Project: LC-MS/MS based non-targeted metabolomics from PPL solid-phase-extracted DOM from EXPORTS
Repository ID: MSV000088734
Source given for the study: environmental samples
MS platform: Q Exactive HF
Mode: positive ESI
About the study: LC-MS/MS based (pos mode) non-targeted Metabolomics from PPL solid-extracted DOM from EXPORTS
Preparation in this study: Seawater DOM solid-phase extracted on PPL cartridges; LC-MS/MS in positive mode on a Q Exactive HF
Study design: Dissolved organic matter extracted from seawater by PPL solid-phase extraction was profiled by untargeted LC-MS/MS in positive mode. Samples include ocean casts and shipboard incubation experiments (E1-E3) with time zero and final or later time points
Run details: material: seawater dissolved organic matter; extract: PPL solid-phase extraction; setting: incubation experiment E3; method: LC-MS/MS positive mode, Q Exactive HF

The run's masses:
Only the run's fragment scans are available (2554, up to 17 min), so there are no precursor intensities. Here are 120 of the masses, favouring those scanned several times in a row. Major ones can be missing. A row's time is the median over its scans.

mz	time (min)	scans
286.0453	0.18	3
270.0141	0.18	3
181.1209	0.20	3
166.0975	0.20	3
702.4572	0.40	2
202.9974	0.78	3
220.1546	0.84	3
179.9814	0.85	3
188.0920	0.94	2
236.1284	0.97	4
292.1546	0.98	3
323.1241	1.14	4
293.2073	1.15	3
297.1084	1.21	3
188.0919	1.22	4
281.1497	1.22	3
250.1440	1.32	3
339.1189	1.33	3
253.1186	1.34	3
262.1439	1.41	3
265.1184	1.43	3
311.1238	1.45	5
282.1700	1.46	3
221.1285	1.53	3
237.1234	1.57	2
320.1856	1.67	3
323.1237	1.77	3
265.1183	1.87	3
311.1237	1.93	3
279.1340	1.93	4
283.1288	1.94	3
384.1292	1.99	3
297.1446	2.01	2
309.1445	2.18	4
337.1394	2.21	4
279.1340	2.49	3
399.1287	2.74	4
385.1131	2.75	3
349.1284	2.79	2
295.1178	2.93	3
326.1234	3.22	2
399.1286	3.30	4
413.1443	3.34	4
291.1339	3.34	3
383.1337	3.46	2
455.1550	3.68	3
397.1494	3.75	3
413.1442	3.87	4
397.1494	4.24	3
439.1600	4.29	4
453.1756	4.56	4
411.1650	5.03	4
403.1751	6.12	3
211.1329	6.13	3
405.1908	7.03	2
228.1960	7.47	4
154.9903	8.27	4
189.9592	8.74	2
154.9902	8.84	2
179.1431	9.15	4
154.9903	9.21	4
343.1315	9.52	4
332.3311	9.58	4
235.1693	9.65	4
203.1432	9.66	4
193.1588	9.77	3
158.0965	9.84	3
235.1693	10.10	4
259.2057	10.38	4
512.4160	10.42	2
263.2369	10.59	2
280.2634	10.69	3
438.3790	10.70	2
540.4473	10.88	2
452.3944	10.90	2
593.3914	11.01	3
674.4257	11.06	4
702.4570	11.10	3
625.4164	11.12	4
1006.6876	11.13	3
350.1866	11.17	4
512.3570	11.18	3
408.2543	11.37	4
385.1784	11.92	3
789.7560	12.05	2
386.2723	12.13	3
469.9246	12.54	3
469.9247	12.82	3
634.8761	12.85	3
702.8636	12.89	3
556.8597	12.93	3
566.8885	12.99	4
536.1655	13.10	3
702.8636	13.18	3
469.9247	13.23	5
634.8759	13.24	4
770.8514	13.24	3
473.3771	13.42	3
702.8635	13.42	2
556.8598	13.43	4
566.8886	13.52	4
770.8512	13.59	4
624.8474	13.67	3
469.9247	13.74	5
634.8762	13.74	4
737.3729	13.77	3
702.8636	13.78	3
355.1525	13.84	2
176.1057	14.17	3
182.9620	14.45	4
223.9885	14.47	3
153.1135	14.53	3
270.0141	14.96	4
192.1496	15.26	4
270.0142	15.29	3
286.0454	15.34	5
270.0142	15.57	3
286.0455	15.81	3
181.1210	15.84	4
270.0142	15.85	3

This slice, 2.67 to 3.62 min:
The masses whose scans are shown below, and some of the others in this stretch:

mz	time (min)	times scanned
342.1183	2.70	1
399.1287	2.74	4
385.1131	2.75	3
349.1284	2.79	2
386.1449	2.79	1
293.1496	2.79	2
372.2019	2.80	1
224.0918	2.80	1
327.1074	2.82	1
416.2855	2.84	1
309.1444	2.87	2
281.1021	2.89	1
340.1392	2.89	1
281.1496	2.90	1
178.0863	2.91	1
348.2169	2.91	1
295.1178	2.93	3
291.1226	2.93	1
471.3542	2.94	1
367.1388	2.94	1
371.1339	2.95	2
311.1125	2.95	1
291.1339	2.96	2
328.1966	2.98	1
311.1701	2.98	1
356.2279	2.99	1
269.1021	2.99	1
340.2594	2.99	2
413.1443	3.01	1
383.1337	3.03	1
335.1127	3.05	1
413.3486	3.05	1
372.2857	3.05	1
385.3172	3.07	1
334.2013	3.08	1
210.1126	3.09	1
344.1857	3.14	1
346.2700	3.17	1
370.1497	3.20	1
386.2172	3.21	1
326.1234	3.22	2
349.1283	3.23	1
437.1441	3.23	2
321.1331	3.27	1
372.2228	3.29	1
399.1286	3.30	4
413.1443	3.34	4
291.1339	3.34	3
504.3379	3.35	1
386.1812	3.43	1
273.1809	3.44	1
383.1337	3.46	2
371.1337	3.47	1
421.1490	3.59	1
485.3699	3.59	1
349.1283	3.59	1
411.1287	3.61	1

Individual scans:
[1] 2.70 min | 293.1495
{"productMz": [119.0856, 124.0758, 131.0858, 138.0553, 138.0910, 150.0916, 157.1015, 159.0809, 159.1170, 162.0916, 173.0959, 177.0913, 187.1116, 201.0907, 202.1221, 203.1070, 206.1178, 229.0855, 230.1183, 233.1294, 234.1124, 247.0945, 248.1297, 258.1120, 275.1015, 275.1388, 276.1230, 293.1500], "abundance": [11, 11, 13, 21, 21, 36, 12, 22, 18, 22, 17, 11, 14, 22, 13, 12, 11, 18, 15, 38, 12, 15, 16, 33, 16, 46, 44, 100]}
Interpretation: Composition C15H21N2O4+; not identified further.
Peaks: 119.0856 C9H11+ (C6H10N2O4 lost); 124.0758 C7H10NO+ (C8H11NO3 lost); 131.0858 C10H11+ (C5H10N2O4 lost); 138.0553 C7H8NO2+ (C8H13NO2 lost); 138.0910 C8H12NO+ (C7H9NO3 lost); 150.0916 C9H12NO+ (C6H9NO3 lost); 157.1015 C12H13+ (C3H8N2O4 lost); 159.0809 C11H11O+ (C4H10N2O3 lost); 159.1170 C12H15+ (C3H6N2O4 lost); 162.0916 C10H12NO+ (C5H9NO3 lost); 173.0959 C12H13O+ (C3H8N2O3 lost); 177.0913 C11H13O2+ (C4H8N2O2 lost); 187.1116 C13H15O+ (C2H6N2O3 lost); 201.0907 C13H13O2+ (C2H8N2O2 lost); 203.1070 C13H15O2+ (C2H6N2O2 lost); 206.1178 C12H16NO2+ (C3H5NO2 lost); 230.1183 C14H16NO2+ (CH5NO2 lost); 233.1294 C13H17N2O2+ (C2H4O2 lost); 234.1124 C13H16NO3+ (C2H5NO lost); 248.1297 C14H18NO3+ (CH3NO lost); 276.1230 C15H18NO4+ (NH3 lost); 293.1500 C15H21N2O4+ precursor
Chance of each structure for C15H20N2O4 [M+H]+: Bripiodionen, CC(C)C1OC(=C2C(=O)C(CC(N)=O)N=C2O)C=CC1C, p=11%; Epiderstatin, CC1CC(C)C(O)=NC1=CC(=O)CC1CC(=O)N=C(O)C1, p=11%; not listed, p=78%

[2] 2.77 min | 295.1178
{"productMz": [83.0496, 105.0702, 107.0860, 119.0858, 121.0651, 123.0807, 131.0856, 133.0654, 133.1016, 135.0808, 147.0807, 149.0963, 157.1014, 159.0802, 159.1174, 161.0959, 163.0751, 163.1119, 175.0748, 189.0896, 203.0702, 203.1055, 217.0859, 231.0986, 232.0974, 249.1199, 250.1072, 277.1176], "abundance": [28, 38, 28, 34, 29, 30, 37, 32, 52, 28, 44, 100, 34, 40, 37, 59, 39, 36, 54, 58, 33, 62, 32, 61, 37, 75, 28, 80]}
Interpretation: Ion C15H19O6+, likely [M+H]+ of C15H18O6; structure open.
Peaks: 83.0496 C5H7O+; 105.0702 C8H9+ (C7H10O6 lost); 107.0860 C8H11+ (C7H8O6 lost); 119.0858 C9H11+ (C6H8O6 lost); 121.0651 C8H9O+ (C7H10O5 lost); 123.0807 C8H11O+ (C7H8O5 lost); 131.0856 C10H11+ (C5H8O6 lost); 133.0654 C9H9O+ (C6H10O5 lost); 133.1016 C10H13+ (C5H6O6 lost); 135.0808 C9H11O+ (C6H8O5 lost); 147.0807 C10H11O+ (C5H8O5 lost); 149.0963 C10H13O+ (C5H6O5 lost); 157.1014 C12H13+ (C3H6O6 lost); 159.0802 C11H11O+ (C4H8O5 lost); 159.1174 C12H15+ (C3H4O6 lost); 161.0959 C11H13O+ (C4H6O5 lost); 163.0751 C10H11O2+ (C5H8O4 lost); 163.1119 C11H15O+ (C4H4O5 lost); 203.0702 C12H11O3+ (C3H8O3 lost); 217.0859 C13H13O3+ (C2H6O3 lost)

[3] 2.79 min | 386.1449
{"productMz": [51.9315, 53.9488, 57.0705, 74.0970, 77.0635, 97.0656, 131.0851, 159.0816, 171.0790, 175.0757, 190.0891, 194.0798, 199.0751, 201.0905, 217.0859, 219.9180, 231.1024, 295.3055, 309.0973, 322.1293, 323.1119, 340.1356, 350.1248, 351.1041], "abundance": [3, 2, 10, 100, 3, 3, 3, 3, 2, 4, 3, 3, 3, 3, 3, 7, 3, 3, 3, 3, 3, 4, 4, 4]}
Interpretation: Best ion formula, uncertain: C17H24NO9+. Another ion of the same compound would help confirm this.
Peaks: 57.0705 C4H9+; 350.1248 C17H20NO7+ (2 H2O lost)

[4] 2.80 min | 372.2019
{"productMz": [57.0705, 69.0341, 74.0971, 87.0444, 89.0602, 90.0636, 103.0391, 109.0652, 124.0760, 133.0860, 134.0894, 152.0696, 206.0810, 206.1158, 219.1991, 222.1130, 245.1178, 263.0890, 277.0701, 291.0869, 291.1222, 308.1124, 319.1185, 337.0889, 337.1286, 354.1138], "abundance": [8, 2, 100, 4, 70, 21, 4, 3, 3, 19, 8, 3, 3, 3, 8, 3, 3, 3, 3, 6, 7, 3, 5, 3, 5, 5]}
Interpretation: Best ion formula, uncertain: C18H30NO7+. This scan alone may not settle the call.
Peaks: 57.0705 C4H9+; 74.0971 C4H12N+; 87.0444 C4H7O2+; 89.0602 C4H9O2+; 133.0860 C6H13O3+

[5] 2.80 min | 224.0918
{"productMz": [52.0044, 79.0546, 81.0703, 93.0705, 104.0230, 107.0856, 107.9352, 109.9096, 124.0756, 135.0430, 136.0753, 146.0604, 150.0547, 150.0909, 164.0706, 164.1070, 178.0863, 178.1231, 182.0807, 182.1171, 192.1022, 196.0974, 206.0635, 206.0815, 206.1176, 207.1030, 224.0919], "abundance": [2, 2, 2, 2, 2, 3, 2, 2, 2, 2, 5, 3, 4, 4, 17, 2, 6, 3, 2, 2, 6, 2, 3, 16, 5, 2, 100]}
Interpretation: Ion C11H14NO4+, likely [M+H]+ of C11H13NO4; structure open.
Peaks: 79.0546 C6H7+ (C5H7NO4 lost); 81.0703 C6H9+ (C5H5NO4 lost); 93.0705 C7H9+ (C4H5NO4 lost); 107.0856 C8H11+ (C3H3NO4 lost); 124.0756 C7H10NO+ (C4H4O3 lost); 136.0753 C8H10NO+ (C3H4O3 lost); 146.0604 C9H8NO+ (C2H6O3 lost); 150.0547 C8H8NO2+ (C3H6O2 lost); 150.0909 C9H12NO+ (C2H2O3 lost); 164.0706 C9H10NO2+ (C2H4O2 lost); 178.0863 C10H12NO2+ (CH2O2 lost); 196.0974 C10H14NO3+ (CO lost); 206.0815 C11H12NO3+ (H2O lost); 224.0919 C11H14NO4+ precursor

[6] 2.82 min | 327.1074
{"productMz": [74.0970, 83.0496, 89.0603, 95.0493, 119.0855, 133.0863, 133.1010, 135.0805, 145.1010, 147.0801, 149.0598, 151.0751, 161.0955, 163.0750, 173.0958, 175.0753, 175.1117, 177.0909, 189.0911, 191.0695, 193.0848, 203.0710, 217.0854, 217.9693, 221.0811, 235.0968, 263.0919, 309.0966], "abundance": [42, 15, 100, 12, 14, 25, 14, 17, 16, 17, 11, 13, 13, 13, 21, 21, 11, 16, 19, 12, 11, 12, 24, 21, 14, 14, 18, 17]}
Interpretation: Ion C15H19O8+, likely [M+H]+ of C15H18O8; structure open.
Peaks: 83.0496 C5H7O+; 89.0603 C4H9O2+; 95.0493 C6H7O+; 119.0855 C9H11+; 133.0863 C6H13O3+ (C9H6O5 lost); 133.1010 C10H13+ (C5H6O8 lost); 135.0805 C9H11O+ (C6H8O7 lost); 145.1010 C11H13+ (C4H6O8 lost); 147.0801 C10H11O+ (C5H8O7 lost); 149.0598 C9H9O2+ (C6H10O6 lost); 151.0751 C9H11O2+ (C6H8O6 lost); 163.0750 C10H11O2+ (C5H8O6 lost); 173.0958 C12H13O+ (C3H6O7 lost); 175.0753 C11H11O2+ (C4H8O6 lost); 175.1117 C12H15O+ (C3H4O7 lost); 177.0909 C11H13O2+ (C4H6O6 lost); 189.0911 C12H13O2+ (C3H6O6 lost); 203.0710 C12H11O3+ (C3H8O5 lost); 221.0811 C12H13O4+ (C3H6O4 lost); 235.0968 C13H15O4+ (C2H4O4 lost); 263.0919 C14H15O5+ (CH2O2 + H2O lost)

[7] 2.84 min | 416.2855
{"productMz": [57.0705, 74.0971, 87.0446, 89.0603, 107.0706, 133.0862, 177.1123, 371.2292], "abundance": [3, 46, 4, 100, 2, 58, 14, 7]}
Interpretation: Best ion formula, uncertain: C18H42NO9+.
Peaks: 89.0603 C4H9O2+; 133.0862 C6H13O3+; 177.1123 C8H17O4+; 371.2292 C16H35O9+ (C2H7N lost)

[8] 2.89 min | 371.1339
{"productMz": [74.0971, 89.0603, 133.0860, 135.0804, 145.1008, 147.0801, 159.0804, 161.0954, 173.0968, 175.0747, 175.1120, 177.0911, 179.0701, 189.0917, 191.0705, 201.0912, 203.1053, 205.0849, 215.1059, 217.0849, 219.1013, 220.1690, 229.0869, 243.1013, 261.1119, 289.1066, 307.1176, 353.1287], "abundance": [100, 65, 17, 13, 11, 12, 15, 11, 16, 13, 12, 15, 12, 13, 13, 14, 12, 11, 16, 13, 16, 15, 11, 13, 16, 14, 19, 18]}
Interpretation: Ion C17H23O9+, likely [M+H]+ of C17H22O9; structure open.
Peaks: 89.0603 C4H9O2+; 133.0860 C6H13O3+; 135.0804 C9H11O+; 145.1008 C11H13+; 147.0801 C10H11O+; 159.0804 C11H11O+; 173.0968 C12H13O+ (C5H10O8 lost); 175.1120 C12H15O+ (C5H8O8 lost); 177.0911 C11H13O2+ (C6H10O7 lost); 179.0701 C10H11O3+ (C7H12O6 lost); 189.0917 C12H13O2+ (C5H10O7 lost); 191.0705 C11H11O3+ (C6H12O6 lost); 201.0912 C13H13O2+ (C4H10O7 lost); 219.1013 C13H15O3+ (C4H8O6 lost); 229.0869 C14H13O3+; 307.1176 C16H19O6+ (CH2O2 + H2O lost)

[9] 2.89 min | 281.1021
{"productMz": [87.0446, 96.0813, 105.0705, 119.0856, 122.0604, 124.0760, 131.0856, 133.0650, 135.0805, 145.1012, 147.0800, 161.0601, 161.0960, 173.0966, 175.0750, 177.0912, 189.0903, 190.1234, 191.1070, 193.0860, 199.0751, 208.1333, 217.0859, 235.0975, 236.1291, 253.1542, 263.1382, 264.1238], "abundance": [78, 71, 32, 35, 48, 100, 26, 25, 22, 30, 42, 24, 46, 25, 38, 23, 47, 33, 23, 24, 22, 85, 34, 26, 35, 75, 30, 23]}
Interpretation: Ion C14H17O6+, likely [M+H]+ of C14H16O6; structure open. This scan alone may not settle the call.
Peaks: 87.0446 C4H7O2+ (C10H10O4 lost); 105.0705 C8H9+ (C6H8O6 lost); 119.0856 C9H11+ (C5H6O6 lost); 131.0856 C10H11+ (C4H6O6 lost); 133.0650 C9H9O+ (C5H8O5 lost); 135.0805 C9H11O+ (C5H6O5 lost); 145.1012 C11H13+ (C3H4O6 lost); 147.0800 C10H11O+ (C4H6O5 lost); 161.0601 C10H9O2+ (C4H8O4 lost); 161.0960 C11H13O+ (C3H4O5 lost); 173.0966 C12H13O+ (C2H4O5 lost); 175.0750 C11H11O2+ (C3H6O4 lost); 177.0912 C11H13O2+ (C3H4O4 lost); 191.1070 C12H15O2+ (C2H2O4 lost); 193.0860 C11H13O3+ (C3H4O3 lost); 199.0751 C13H11O2+; 217.0859 C13H13O3+ (CH2O2 + H2O lost); 235.0975 C13H15O4+ (CH2O2 lost)
Chance of each structure for C14H16O6 [M+H]+: CC12COC(=O)C1(O)C1CC3(CC(=O)O1)C2=CCC3O, p=11%; CC12OC3(C)C4C(=O)OC1C1(C)OC4(C)C3C(=O)OC21, p=5%; CC12OC3(C)C4OC(=O)C1C1(C)OC4(C)C3C(=O)OC21, p=5%; not listed, p=79%

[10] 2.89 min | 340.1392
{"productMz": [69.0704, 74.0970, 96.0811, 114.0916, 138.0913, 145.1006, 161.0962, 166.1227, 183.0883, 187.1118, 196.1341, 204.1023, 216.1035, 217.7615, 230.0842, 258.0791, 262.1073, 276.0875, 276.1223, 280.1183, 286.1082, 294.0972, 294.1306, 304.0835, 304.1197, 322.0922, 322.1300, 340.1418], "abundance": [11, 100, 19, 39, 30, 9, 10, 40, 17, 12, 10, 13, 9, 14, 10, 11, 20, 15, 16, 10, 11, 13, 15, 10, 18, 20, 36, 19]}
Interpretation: Ion C16H22NO7+, likely [M+H]+ of C16H21NO7; structure open. This scan alone may not settle the call.
Peaks: 69.0704 C5H9+; 74.0970 C4H12N+; 96.0811 C6H10N+; 114.0916 C6H12NO+; 138.0913 C8H12NO+; 161.0962 C11H13O+ (C5H9NO6 lost); 166.1227 C10H16NO+ (C6H6O6 lost); 187.1118 C13H15O+ (C3H7NO6 lost); 196.1341 C11H18NO2+ (C5H4O5 lost); 204.1023 C12H14NO2+ (C4H8O5 lost); 216.1035 C13H14NO2+ (C3H8O5 lost); 262.1073 C14H16NO4+ (C2H6O3 lost); 276.0875 C14H14NO5+; 280.1183 C14H18NO5+ (C2H4O2 lost); 286.1082 C16H16NO4+ (3 H2O lost); 294.0972 C14H16NO6+ (C2H6O lost); 304.1197 C16H18NO5+ (2 H2O lost); 322.1300 C16H20NO6+ (H2O lost); 340.1418 C16H22NO7+ precursor

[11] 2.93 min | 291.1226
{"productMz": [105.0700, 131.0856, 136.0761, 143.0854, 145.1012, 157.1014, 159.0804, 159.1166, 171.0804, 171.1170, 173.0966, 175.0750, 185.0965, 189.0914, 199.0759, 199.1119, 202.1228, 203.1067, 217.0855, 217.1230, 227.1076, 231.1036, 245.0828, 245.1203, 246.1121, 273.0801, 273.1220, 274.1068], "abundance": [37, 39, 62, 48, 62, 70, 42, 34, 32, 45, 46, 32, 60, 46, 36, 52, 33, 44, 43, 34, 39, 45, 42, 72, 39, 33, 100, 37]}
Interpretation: Composition C16H19O5+; not identified further.
Peaks: 105.0700 C8H9+ (C8H10O5 lost); 131.0856 C10H11+ (C6H8O5 lost); 143.0854 C11H11+ (C5H8O5 lost); 145.1012 C11H13+ (C5H6O5 lost); 157.1014 C12H13+ (C4H6O5 lost); 159.0804 C11H11O+ (C5H8O4 lost); 159.1166 C12H15+ (C4H4O5 lost); 171.0804 C12H11O+ (C4H8O4 lost); 171.1170 C13H15+ (C3H4O5 lost); 173.0966 C12H13O+ (C4H6O4 lost); 175.0750 C11H11O2+ (C5H8O3 lost); 185.0965 C13H13O+ (C3H6O4 lost); 189.0914 C12H13O2+ (C4H6O3 lost); 199.0759 C13H11O2+ (C3H8O3 lost); 199.1119 C14H15O+ (C2H4O4 lost); 203.1067 C13H15O2+ (C3H4O3 lost); 217.1230 C14H17O2+ (C2H2O3 lost); 227.1076 C15H15O2+ (CH2O2 + H2O lost)

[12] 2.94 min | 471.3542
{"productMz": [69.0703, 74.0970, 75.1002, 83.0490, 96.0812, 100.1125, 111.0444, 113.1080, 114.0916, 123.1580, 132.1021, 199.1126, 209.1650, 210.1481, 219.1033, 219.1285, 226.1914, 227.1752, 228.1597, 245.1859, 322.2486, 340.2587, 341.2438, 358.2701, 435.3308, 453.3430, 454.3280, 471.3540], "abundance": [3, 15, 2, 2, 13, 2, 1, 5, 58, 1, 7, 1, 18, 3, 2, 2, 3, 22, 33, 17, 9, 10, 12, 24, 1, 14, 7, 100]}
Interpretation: Likely NCCCCCC(=O)NCCCCCC(=O)NCCCCCC(=O)NCCCCCC(=O)O (C24H46N4O5, [M+H]+). Class: Fatty Acyls.
Peaks: 69.0703 C5H9+; 74.0970 C4H12N+ from *CCCCN; 96.0812 C6H10N+; 113.1080 C6H13N2+; 114.0916 C6H12NO+ from *C(=O)CCCCCN; 132.1021 C6H14NO2+ from *NCCCCCC(=O)O; 209.1650 C12H21N2O+; 226.1914 C12H24N3O+; 227.1752 C12H23N2O2+ from *C(=O)CCCCCNC(=O)CCCCCN; 228.1597 C12H22NO3+ from *CCCCCC(=O)NCCCCCC(=O)O; 245.1859 C12H25N2O3+ from *NCCCCCC(=O)NCCCCCC(=O)O; 341.2438 C18H33N2O4+ from *CCCCCC(=O)NCCCCCC(=O)NCCCCCC(=O)O; 454.3280 C24H44N3O5+ (NH3 lost); 471.3540 C24H47N4O5+ precursor
Chance of each structure for C24H46N4O5 [M+H]+: NCCCCCC(=O)NCCCCCC(=O)NCCCCCC(=O)NCCCCCC(=O)O, p=77%; not listed, p=23%

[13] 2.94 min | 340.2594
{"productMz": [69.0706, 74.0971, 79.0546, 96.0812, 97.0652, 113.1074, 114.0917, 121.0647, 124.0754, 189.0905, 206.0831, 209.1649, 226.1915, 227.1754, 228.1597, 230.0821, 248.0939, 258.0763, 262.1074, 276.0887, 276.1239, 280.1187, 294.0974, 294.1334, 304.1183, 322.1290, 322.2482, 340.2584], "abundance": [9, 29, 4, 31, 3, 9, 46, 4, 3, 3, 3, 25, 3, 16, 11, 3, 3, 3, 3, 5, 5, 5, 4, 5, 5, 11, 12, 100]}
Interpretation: Candidate ion formulas, none certain: C18H34N3O3+ 0.64. If right, neutral C18H33N3O3, [M+H]+. Assuming C18H34N3O3+: fragment formulas: 228.1597 C12H22NO3+, 227.1754 C12H23N2O2+, 226.1915 C12H24N3O+, 209.1649 C12H21N2O+, 124.0754 C7H10NO+, 121.0647 C8H9O+, 114.0917 C6H12NO+, 113.1074 C6H13N2+, 97.0652 C6H9O+, 96.0812 C6H10N+, 79.0546 C6H7+, 74.0971 C4H12N+, 69.0706 C5H9+.

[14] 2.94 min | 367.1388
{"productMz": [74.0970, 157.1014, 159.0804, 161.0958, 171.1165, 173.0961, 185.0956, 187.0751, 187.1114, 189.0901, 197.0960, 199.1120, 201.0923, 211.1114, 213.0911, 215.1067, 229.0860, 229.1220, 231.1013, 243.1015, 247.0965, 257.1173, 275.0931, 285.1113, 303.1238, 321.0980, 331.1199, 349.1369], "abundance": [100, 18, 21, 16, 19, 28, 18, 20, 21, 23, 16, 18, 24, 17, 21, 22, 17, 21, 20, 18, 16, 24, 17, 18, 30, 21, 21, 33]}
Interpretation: Ion C18H23O8+, likely [M+H]+ of C18H22O8; structure open.
Peaks: 157.1014 C12H13+; 159.0804 C11H11O+; 161.0958 C11H13O+; 171.1165 C13H15+ (C5H8O8 lost); 173.0961 C12H13O+ (C6H10O7 lost); 187.0751 C12H11O2+ (C6H12O6 lost); 187.1114 C13H15O+ (C5H8O7 lost); 197.0960 C14H13O+ (C4H10O7 lost); 199.1120 C14H15O+ (C4H8O7 lost); 201.0923 C13H13O2+ (C5H10O6 lost); 213.0911 C14H13O2+ (C4H10O6 lost); 215.1067 C14H15O2+ (C4H8O6 lost); 229.0860 C14H13O3+ (C4H10O5 lost); 231.1013 C14H15O3+ (C4H8O5 lost); 243.1015 C15H15O3+ (C3H8O5 lost); 247.0965 C14H15O4+ (C4H8O4 lost); 257.1173 C16H17O3+ (C2H6O5 lost); 275.0931 C15H15O5+ (C3H8O3 lost); 303.1238 C17H19O5+ (CH2O2 + H2O lost); 321.0980 C16H17O7+ (C2H6O lost)

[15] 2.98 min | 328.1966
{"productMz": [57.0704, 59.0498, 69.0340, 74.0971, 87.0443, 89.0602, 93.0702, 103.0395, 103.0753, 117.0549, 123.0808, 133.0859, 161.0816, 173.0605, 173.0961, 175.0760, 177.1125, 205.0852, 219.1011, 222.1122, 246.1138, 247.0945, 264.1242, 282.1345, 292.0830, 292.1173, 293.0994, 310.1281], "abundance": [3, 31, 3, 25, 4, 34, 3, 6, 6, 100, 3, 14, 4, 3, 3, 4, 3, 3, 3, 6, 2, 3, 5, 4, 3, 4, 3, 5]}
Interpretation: Composition C13H30NO8+; not identified further.
Peaks: 59.0498 C3H7O+; 89.0602 C4H9O2+; 103.0395 C4H7O3+; 103.0753 C5H11O2+; 117.0549 C5H9O3+; 133.0859 C6H13O3+ (C7H17NO5 lost)

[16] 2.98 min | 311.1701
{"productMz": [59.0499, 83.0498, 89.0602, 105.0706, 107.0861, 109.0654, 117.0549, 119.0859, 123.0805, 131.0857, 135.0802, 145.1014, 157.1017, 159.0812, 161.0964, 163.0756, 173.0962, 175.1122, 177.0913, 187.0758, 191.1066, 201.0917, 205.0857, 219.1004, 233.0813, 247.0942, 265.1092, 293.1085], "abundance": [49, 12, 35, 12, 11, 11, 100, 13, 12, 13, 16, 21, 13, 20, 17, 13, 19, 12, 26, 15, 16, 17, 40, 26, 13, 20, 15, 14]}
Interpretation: Ion C13H27O8+, likely [M+H]+ of C13H26O8; structure open.
Peaks: 59.0499 C3H7O+; 83.0498 C5H7O+; 89.0602 C4H9O2+; 105.0706 C8H9+; 107.0861 C8H11+; 109.0654 C7H9O+; 117.0549 C5H9O3+ (C8H18O5 lost); 119.0859 C9H11+; 123.0805 C8H11O+; 131.0857 C10H11+; 135.0802 C9H11O+; 145.1014 C11H13+; 157.1017 C12H13+; 159.0812 C11H11O+; 161.0964 C11H13O+; 163.0756 C10H11O2+; 175.1122 C12H15O+; 177.0913 C11H13O2+; 191.1066 C12H15O2+
Chance of each structure for C13H26O8 [M+H]+: COC(=O)COCCOCCOCCOCCOCCO, p=15%; not listed, p=85%

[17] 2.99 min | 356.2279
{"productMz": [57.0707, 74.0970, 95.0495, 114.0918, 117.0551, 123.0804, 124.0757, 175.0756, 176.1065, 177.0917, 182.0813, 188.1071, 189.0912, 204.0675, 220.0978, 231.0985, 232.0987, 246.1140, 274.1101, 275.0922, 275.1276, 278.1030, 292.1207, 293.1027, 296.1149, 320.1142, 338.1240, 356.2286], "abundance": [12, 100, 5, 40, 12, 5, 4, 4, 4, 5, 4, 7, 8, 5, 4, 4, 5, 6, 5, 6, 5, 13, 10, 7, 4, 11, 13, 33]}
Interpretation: Best ion formula, uncertain: C15H34NO8+. The call may need more than this one scan.
Peaks: 57.0707 C4H9+; 95.0495 C6H7O+; 117.0551 C5H9O3+; 123.0804 C8H11O+; 175.0756 C11H11O2+; 177.0917 C11H13O2+; 182.0813 C9H12NO3+; 188.1071 C12H14NO+; 189.0912 C12H13O2+; 356.2286 C15H34NO8+ precursor

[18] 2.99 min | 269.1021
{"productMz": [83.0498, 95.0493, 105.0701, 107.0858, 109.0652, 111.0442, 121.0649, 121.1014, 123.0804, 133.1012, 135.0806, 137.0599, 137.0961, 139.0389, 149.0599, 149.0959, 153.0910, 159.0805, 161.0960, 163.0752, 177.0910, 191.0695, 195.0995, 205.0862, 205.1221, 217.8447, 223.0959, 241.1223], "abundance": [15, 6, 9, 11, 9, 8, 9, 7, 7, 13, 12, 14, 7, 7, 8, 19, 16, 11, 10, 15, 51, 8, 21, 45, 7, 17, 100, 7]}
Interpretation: Ion C13H17O6+, likely [M+H]+ of C13H16O6; structure open.
Peaks: 83.0498 C5H7O+ (C8H10O5 lost); 95.0493 C6H7O+ (C7H10O5 lost); 105.0701 C8H9+ (C5H8O6 lost); 107.0858 C8H11+ (C5H6O6 lost); 109.0652 C7H9O+ (C6H8O5 lost); 111.0442 C6H7O2+ (C7H10O4 lost); 121.0649 C8H9O+ (C5H8O5 lost); 121.1014 C9H13+ (C4H4O6 lost); 123.0804 C8H11O+ (C5H6O5 lost); 133.1012 C10H13+ (C3H4O6 lost); 135.0806 C9H11O+ (C4H6O5 lost); 137.0599 C8H9O2+ (C5H8O4 lost); 137.0961 C9H13O+ (C4H4O5 lost); 139.0389 C7H7O3+ (C6H10O3 lost); 149.0599 C9H9O2+ (C4H8O4 lost); 149.0959 C10H13O+ (C3H4O5 lost); 153.0910 C9H13O2+ (C4H4O4 lost); 159.0805 C11H11O+ (C2H6O5 lost); 161.0960 C11H13O+ (C2H4O5 lost); 163.0752 C10H11O2+ (C3H6O4 lost); 177.0910 C11H13O2+ (C2H4O4 lost); 205.0862 C12H13O3+ (CH2O2 + H2O lost)

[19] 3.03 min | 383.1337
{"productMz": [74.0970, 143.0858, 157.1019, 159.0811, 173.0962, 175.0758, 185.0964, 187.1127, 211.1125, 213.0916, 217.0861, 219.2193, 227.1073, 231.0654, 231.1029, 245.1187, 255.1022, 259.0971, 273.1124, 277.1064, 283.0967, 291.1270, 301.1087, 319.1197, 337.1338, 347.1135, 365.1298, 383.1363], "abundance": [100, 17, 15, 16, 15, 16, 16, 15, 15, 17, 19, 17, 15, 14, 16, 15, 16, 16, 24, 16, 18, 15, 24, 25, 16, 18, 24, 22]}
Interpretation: Ion C18H23O9+, likely [M+H]+ of C18H22O9; structure open.
Peaks: 143.0858 C11H11+; 157.1019 C12H13+; 159.0811 C11H11O+; 173.0962 C12H13O+; 175.0758 C11H11O2+; 185.0964 C13H13O+ (C5H10O8 lost); 187.1127 C13H15O+ (C5H8O8 lost); 211.1125 C15H15O+ (C3H8O8 lost); 213.0916 C14H13O2+ (C4H10O7 lost); 217.0861 C13H13O3+ (C5H10O6 lost); 227.1073 C15H15O2+ (C3H8O7 lost); 231.0654 C13H11O4+ (C5H12O5 lost); 231.1029 C14H15O3+ (C4H8O6 lost); 245.1187 C15H17O3+ (C3H6O6 lost); 255.1022 C16H15O3+; 259.0971 C15H15O4+ (C3H8O5 lost); 273.1124 C16H17O4+ (C2H6O5 lost); 283.0967 C17H15O4+; 301.1087 C17H17O5+; 347.1135 C18H19O7+ (2 H2O lost); 383.1363 C18H23O9+ precursor

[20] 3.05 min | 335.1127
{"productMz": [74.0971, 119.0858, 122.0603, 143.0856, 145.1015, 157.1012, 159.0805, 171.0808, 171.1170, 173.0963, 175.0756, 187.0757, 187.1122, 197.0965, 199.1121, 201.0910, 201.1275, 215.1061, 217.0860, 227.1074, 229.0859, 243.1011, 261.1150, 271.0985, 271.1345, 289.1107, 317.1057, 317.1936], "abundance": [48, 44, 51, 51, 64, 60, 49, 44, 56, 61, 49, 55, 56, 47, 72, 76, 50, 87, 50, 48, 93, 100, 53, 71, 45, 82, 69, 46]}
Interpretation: Composition C17H19O7+; not identified further.
Peaks: 119.0858 C9H11+; 143.0856 C11H11+ (C6H8O7 lost); 145.1015 C11H13+ (C6H6O7 lost); 157.1012 C12H13+ (C5H6O7 lost); 159.0805 C11H11O+ (C6H8O6 lost); 171.0808 C12H11O+ (C5H8O6 lost); 171.1170 C13H15+ (C4H4O7 lost); 173.0963 C12H13O+ (C5H6O6 lost); 175.0756 C11H11O2+ (C6H8O5 lost); 187.0757 C12H11O2+ (C5H8O5 lost); 187.1122 C13H15O+ (C4H4O6 lost); 197.0965 C14H13O+ (C3H6O6 lost); 199.1121 C14H15O+ (C3H4O6 lost); 201.0910 C13H13O2+ (C4H6O5 lost); 201.1275 C14H17O+ (C3H2O6 lost); 217.0860 C13H13O3+ (C4H6O4 lost); 227.1074 C15H15O2+ (C2H4O5 lost); 229.0859 C14H13O3+ (C3H6O4 lost)

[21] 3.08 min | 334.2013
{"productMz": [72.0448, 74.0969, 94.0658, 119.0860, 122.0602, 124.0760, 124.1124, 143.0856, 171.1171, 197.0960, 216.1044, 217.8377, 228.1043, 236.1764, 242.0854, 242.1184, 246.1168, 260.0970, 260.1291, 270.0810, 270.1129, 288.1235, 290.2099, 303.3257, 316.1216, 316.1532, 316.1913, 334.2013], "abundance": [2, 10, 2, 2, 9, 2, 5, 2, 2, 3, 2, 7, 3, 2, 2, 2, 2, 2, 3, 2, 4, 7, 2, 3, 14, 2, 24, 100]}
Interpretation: Composition C19H28NO4+; not identified further.
Peaks: 72.0448 C3H6NO+; 74.0969 C4H12N+; 94.0658 C6H8N+; 119.0860 C9H11+; 122.0602 C7H8NO+; 124.0760 C7H10NO+; 124.1124 C8H14N+; 143.0856 C11H11+ (C8H17NO4 lost); 171.1171 C13H15+ (C6H13NO4 lost); 260.1291 C15H18NO3+ (C4H10O lost); 316.1913 C19H26NO3+ (H2O lost); 334.2013 C19H28NO4+ precursor

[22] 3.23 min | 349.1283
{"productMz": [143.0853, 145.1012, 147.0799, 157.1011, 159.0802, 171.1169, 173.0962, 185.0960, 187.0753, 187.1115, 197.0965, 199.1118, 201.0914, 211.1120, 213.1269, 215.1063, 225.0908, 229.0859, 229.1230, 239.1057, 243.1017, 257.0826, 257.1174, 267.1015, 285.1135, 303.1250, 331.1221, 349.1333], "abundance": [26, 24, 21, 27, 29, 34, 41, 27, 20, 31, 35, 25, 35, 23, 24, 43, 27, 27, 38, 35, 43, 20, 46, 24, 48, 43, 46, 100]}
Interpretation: Ion C18H21O7+, likely [M+H]+ of C18H20O7; structure open.
Peaks: 143.0853 C11H11+; 145.1012 C11H13+; 147.0799 C10H11O+; 157.1011 C12H13+ (C6H8O7 lost); 159.0802 C11H11O+ (C7H10O6 lost); 171.1169 C13H15+ (C5H6O7 lost); 173.0962 C12H13O+ (C6H8O6 lost); 185.0960 C13H13O+ (C5H8O6 lost); 187.0753 C12H11O2+ (C6H10O5 lost); 187.1115 C13H15O+ (C5H6O6 lost); 197.0965 C14H13O+ (C4H8O6 lost); 199.1118 C14H15O+ (C4H6O6 lost); 201.0914 C13H13O2+ (C5H8O5 lost); 211.1120 C15H15O+ (C3H6O6 lost); 225.0908 C15H13O2+ (C3H8O5 lost); 229.0859 C14H13O3+ (C4H8O4 lost); 229.1230 C15H17O2+ (C3H4O5 lost); 243.1017 C15H15O3+ (C3H6O4 lost); 257.0826 C15H13O4+ (C3H8O3 lost); 257.1174 C16H17O3+ (C2H4O4 lost); 267.1015 C17H15O3+; 285.1135 C17H17O4+ (CH2O2 + H2O lost); 349.1333 C18H21O7+ precursor

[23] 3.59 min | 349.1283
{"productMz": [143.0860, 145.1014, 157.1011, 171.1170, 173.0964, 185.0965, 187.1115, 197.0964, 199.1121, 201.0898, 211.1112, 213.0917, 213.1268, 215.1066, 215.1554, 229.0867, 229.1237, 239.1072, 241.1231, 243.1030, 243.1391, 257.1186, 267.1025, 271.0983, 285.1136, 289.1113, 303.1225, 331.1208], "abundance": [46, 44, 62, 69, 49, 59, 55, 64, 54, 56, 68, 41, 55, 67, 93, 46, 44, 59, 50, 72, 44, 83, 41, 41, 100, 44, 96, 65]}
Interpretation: Ion C18H21O7+, likely [M+H]+ of C18H20O7; structure open.
Peaks: 143.0860 C11H11+; 145.1014 C11H13+; 157.1011 C12H13+ (C6H8O7 lost); 171.1170 C13H15+ (C5H6O7 lost); 173.0964 C12H13O+ (C6H8O6 lost); 185.0965 C13H13O+ (C5H8O6 lost); 187.1115 C13H15O+ (C5H6O6 lost); 197.0964 C14H13O+ (C4H8O6 lost); 199.1121 C14H15O+ (C4H6O6 lost); 213.0917 C14H13O2+ (C4H8O5 lost); 215.1066 C14H15O2+ (C4H6O5 lost); 229.0867 C14H13O3+ (C4H8O4 lost); 229.1237 C15H17O2+ (C3H4O5 lost); 239.1072 C16H15O2+ (C2H6O5 lost); 241.1231 C16H17O2+ (C2H4O5 lost); 243.1030 C15H15O3+ (C3H6O4 lost); 243.1391 C16H19O2+ (C2H2O5 lost); 257.1186 C16H17O3+ (C2H4O4 lost); 267.1025 C17H15O3+; 271.0983 C16H15O4+ (C2H6O3 lost); 285.1136 C17H17O4+ (CH2O2 + H2O lost)

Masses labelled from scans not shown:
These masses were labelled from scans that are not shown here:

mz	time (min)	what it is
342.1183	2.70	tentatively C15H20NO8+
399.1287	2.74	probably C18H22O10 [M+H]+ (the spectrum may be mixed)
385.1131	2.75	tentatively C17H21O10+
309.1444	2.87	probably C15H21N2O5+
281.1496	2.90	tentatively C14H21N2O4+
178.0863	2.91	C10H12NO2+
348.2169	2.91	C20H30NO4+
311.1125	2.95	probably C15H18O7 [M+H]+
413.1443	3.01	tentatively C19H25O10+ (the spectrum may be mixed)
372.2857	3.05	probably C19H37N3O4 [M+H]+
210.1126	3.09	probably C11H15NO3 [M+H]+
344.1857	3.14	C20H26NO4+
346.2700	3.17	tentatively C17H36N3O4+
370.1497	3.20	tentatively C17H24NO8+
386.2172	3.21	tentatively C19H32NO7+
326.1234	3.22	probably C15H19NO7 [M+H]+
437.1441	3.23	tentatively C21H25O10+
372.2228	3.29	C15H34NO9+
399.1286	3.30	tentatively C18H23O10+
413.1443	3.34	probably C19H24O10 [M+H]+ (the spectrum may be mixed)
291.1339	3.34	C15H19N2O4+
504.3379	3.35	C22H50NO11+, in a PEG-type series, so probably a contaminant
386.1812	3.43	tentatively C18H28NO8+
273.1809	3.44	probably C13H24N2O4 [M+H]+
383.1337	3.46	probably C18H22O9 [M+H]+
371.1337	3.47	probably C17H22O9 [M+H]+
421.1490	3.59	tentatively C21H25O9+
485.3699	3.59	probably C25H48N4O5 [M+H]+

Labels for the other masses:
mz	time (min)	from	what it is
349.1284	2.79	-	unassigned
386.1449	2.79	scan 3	tentatively C17H24NO9+
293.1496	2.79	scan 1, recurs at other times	C15H21N2O4+ (perhaps background, or a peak's tail)
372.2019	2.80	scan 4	tentatively C18H30NO7+
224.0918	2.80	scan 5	probably C11H13NO4 [M+H]+
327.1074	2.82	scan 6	probably C15H18O8 [M+H]+
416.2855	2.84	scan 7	tentatively C18H42NO9+, in a PEG-type series, so probably a contaminant
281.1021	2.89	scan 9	probably C14H16O6 [M+H]+
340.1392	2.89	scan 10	probably C16H21NO7 [M+H]+
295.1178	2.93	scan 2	probably C15H18O6 [M+H]+
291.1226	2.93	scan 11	C16H19O5+
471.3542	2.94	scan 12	likely NCCCCCC(=O)NCCCCCC(=O)NCCCCCC(=O)NCCCCCC(=O)O, C24H46N4O5 [M+H]+, usually a lab contaminant
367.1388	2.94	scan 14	probably C18H22O8 [M+H]+
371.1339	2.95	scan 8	probably C17H22O9 [M+H]+
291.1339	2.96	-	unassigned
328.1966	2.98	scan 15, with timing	probably [M+NH4]+ of the molecule that gives 311.1701 (C13H26O8)
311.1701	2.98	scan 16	probably C13H26O8 [M+H]+
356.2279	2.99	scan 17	tentatively C15H34NO8+
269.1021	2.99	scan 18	probably C13H16O6 [M+H]+
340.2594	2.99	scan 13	unassigned
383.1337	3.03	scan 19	probably C18H22O9 [M+H]+
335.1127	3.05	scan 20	C17H19O7+
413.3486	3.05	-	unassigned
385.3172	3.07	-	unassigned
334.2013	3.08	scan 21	C19H28NO4+
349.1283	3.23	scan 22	probably C18H20O7 [M+H]+
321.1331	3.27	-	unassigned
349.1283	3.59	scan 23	probably C18H20O7 [M+H]+
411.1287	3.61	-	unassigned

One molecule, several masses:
- At 2.98 min, 2 masses probably come from one molecule, C13H26O8: 311.1701 [M+H]+ and 328.1966 [M+NH4]+.